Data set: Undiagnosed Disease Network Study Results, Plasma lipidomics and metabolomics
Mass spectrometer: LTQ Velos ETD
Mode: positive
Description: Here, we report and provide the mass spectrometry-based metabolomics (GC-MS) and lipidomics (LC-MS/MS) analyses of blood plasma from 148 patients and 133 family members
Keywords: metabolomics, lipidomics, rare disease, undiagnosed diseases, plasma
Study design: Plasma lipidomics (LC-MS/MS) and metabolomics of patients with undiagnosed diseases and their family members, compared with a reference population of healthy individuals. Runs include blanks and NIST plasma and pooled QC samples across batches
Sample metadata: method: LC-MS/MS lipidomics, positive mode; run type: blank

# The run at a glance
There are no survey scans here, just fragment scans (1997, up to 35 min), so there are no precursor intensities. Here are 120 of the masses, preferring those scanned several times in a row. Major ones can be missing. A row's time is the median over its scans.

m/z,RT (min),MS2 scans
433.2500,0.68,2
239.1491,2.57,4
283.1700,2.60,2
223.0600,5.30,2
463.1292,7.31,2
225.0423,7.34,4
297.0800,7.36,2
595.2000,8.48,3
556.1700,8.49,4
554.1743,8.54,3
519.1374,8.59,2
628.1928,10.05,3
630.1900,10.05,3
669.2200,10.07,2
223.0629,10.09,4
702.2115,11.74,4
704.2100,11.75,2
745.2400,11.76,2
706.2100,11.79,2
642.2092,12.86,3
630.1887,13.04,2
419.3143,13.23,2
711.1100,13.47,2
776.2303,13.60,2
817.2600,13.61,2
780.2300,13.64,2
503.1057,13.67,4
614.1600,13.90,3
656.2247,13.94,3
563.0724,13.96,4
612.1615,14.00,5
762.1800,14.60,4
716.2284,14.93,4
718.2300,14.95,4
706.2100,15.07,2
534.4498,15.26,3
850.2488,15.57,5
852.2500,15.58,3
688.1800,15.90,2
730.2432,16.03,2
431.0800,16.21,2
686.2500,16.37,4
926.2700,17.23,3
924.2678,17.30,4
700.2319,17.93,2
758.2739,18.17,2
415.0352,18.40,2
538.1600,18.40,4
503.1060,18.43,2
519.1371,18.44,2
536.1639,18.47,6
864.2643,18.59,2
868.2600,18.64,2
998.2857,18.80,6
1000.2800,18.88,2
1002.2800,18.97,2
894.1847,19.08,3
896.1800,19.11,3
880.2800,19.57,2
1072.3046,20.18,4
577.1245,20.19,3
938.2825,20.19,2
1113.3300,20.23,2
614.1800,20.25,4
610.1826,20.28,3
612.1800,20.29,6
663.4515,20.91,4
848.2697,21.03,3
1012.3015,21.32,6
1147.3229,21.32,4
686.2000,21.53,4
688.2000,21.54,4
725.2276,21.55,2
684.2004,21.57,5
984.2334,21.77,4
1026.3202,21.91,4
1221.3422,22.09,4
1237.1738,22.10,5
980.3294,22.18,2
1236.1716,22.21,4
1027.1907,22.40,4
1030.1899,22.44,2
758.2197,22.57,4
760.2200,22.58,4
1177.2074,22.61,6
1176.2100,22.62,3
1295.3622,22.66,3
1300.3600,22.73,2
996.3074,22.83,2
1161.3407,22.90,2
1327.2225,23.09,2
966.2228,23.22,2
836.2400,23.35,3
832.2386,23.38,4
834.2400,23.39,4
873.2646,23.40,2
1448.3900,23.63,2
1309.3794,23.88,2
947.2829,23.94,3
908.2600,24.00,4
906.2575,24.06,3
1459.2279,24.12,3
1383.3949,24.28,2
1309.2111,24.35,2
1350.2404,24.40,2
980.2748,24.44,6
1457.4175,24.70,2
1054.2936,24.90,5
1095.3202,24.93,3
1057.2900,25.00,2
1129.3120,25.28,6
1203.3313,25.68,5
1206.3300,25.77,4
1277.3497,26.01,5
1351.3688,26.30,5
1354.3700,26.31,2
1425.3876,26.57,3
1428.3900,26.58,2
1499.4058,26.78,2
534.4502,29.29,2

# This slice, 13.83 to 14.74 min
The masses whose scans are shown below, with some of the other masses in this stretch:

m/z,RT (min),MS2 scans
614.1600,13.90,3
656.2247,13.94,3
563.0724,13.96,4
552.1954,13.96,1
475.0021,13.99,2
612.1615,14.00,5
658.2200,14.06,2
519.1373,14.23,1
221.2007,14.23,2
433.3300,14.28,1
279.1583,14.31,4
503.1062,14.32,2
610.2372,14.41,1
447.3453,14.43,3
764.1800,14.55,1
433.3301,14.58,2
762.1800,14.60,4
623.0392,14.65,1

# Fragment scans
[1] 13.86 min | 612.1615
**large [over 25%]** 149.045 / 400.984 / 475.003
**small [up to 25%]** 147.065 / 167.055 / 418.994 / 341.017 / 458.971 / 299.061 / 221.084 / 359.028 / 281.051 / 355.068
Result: Reads as siloxane background ion.

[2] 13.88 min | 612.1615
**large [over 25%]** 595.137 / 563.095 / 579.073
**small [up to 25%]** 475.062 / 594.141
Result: Reads as siloxane background ion. A better scan would help confirm this.

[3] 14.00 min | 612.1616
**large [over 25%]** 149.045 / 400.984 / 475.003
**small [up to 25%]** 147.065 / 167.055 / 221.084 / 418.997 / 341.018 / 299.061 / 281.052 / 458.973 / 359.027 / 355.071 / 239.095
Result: Reads as siloxane background ion.

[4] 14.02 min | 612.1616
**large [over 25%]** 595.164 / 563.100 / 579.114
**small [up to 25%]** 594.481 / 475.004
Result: Reads as siloxane background ion. A better scan would help confirm this.

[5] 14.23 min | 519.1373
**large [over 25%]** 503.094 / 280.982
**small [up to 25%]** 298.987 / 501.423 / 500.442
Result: Reads as siloxane background ion. A better scan would help confirm this.

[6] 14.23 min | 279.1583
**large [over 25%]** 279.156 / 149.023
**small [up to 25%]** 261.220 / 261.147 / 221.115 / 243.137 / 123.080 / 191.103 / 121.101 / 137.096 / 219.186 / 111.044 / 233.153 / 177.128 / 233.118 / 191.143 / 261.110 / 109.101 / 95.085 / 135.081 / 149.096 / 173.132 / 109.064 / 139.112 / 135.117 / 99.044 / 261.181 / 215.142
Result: C16H23O4+; most likely C16H22O4 as [M+H]+. No structure assigned.
Assigned peaks: 95.085 C7H11+ (loss of C9H12O4) | 99.044 C5H7O2+ (loss of C11H16O2) | 109.064 C7H9O+ (loss of C9H14O3) | 109.101 C8H13+ (loss of C8H10O4) | 111.044 C6H7O2+ (loss of C10H16O2) | 121.101 C9H13+ (loss of C7H10O4) | 123.080 C8H11O+ (loss of C8H12O3) | 135.081 C9H11O+ (loss of C7H12O3) | 135.117 C10H15+ (loss of C6H8O4) | 137.096 C9H13O+ (loss of C7H10O3) | 139.112 C9H15O+ (loss of C7H8O3) | 149.023 C8H5O3+ (loss of C8H18O) | 149.096 C10H13O+ (loss of C6H10O3) | 173.132 C13H17+ (loss of C3H6O4) | 177.128 C12H17O+ (loss of C4H6O3) | 191.143 C13H19O+ (loss of C3H4O3) | 215.142 C15H19O+ (loss of CH2O2 + H2O) | 233.118 C14H17O3+ (loss of C2H6O) | 233.153 C15H21O2+ (loss of CH2O2) | 243.137 C16H19O2+ (loss of 2 H2O) | 261.147 C16H21O3+ (loss of H2O) | 279.156 C16H23O4+ (precursor)
Possible structures for C16H22O4 [M+H]+ (probability): 29% Dibutyl phthalate, CCCCOC(=O)c1ccccc1C(=O)OCCCC | 71% none of these

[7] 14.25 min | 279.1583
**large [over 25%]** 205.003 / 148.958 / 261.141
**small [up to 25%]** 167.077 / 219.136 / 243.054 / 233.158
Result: The ion is C16H23O4+. A better scan would help confirm this. Much of the strong signal is not assigned to this ion.

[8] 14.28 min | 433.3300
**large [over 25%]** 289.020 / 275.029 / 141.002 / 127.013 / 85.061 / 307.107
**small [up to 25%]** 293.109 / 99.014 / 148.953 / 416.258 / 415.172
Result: Best ion formula, uncertain: C27H45O4+. A better scan would help confirm this. Much of the strong signal is not assigned to this ion.

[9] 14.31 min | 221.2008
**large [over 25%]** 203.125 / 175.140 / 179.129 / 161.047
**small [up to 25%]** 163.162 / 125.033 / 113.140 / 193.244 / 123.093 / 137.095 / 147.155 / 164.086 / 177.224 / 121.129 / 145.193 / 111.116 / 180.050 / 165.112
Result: Fragments with one fitting formula: 123.093 C7H11N2+, 111.116 C8H15+.

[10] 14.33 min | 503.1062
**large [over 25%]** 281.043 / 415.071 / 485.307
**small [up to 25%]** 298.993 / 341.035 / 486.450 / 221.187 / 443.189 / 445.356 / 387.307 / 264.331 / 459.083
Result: Reads as siloxane background ion. A better scan would help confirm this.

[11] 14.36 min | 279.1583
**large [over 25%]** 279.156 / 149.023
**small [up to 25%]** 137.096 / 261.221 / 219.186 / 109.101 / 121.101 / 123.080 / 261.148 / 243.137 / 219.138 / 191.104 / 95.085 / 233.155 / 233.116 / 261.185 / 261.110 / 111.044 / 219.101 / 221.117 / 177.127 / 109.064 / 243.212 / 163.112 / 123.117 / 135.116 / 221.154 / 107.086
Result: C16H23O4+; most likely C16H22O4 as [M+H]+. No structure assigned.
Assigned peaks: 95.085 C7H11+ (loss of C9H12O4) | 107.086 C8H11+ (loss of C8H12O4) | 109.064 C7H9O+ (loss of C9H14O3) | 109.101 C8H13+ (loss of C8H10O4) | 111.044 C6H7O2+ (loss of C10H16O2) | 121.101 C9H13+ (loss of C7H10O4) | 123.080 C8H11O+ (loss of C8H12O3) | 123.117 C9H15+ (loss of C7H8O4) | 135.116 C10H15+ (loss of C6H8O4) | 137.096 C9H13O+ (loss of C7H10O3) | 149.023 C8H5O3+ (loss of C8H18O) | 163.112 C11H15O+ (loss of C5H8O3) | 177.127 C12H17O+ (loss of C4H6O3) | 219.101 C13H15O3+ (loss of C3H8O) | 219.138 C14H19O2+ (loss of C2H4O2) | 221.117 C13H17O3+ (loss of C3H6O) | 221.154 C14H21O2+ (loss of C2H2O2) | 233.116 C14H17O3+ (loss of C2H6O) | 243.137 C16H19O2+ (loss of 2 H2O) | 261.148 C16H21O3+ (loss of H2O) | 279.156 C16H23O4+ (precursor)
Possible structures for C16H22O4 [M+H]+ (probability): 29% Dibutyl phthalate, CCCCOC(=O)c1ccccc1C(=O)OCCCC | 71% none of these

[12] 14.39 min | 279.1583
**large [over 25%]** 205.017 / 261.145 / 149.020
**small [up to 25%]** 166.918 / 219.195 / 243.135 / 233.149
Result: Best ion formula, uncertain: C16H23O4+. Much of the strong signal is not assigned to this ion.

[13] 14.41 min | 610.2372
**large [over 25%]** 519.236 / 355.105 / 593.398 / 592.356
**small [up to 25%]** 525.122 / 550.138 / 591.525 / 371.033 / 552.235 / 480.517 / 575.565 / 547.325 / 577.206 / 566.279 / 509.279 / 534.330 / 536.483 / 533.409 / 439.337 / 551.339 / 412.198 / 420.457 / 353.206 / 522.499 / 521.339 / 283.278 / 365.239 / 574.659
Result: Reads as siloxane background ion. A better scan would help confirm this.

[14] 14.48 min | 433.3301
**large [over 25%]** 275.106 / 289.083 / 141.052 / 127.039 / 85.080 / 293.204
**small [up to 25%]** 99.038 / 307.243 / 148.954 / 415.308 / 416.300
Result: Best ion formula, uncertain: C27H45O4+. A better scan would help confirm this. Much of the strong signal is not assigned to this ion.

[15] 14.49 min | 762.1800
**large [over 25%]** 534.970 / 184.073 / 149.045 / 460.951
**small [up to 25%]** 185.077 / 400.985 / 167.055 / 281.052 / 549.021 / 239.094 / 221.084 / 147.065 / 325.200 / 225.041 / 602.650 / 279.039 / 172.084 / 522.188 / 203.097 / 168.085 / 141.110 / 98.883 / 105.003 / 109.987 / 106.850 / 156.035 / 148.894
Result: Reads as siloxane background ion. A better scan would help confirm this.

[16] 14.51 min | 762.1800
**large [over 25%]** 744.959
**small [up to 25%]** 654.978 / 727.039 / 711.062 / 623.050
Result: Reads as siloxane background ion. A better scan would help confirm this.

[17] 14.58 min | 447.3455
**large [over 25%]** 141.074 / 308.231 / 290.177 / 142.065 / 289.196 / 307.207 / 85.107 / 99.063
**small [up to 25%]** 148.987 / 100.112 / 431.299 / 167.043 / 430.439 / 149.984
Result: Best ion formula, uncertain: C28H47O4+. A better scan would help confirm this. Much of the strong signal is not assigned to this ion.

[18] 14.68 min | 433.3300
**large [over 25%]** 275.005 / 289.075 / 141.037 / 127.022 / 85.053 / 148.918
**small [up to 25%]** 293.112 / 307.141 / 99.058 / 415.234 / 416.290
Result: Best ion formula, uncertain: C27H45O4+. A better scan would help confirm this. Much of the strong signal is not assigned to this ion.

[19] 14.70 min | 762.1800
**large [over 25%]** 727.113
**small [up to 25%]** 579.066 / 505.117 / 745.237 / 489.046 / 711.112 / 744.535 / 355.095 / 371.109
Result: Reads as siloxane background ion. A better scan would help confirm this.

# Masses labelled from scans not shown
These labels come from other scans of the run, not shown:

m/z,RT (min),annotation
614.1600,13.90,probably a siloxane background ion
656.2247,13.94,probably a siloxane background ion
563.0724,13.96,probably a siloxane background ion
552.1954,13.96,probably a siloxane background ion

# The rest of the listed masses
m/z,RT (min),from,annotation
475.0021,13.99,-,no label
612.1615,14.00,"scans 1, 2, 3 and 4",probably a siloxane background ion
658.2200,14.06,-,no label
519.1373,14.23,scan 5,probably a siloxane background ion
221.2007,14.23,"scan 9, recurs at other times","no label (perhaps background, or a peak's tail)"
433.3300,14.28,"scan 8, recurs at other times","tentatively C27H45O4+ (the spectrum may be mixed) (perhaps background, or a peak's tail)"
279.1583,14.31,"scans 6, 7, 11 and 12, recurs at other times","probably C16H22O4 [M+H]+ (perhaps background, or a peak's tail)"
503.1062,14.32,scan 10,probably a siloxane background ion
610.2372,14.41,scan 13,probably a siloxane background ion
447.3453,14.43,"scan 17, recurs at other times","tentatively C28H47O4+ (the spectrum may be mixed) (perhaps background, or a peak's tail)"
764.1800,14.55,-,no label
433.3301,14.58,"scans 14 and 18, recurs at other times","tentatively C27H45O4+ (the spectrum may be mixed) (perhaps background, or a peak's tail)"
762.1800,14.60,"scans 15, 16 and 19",probably a siloxane background ion
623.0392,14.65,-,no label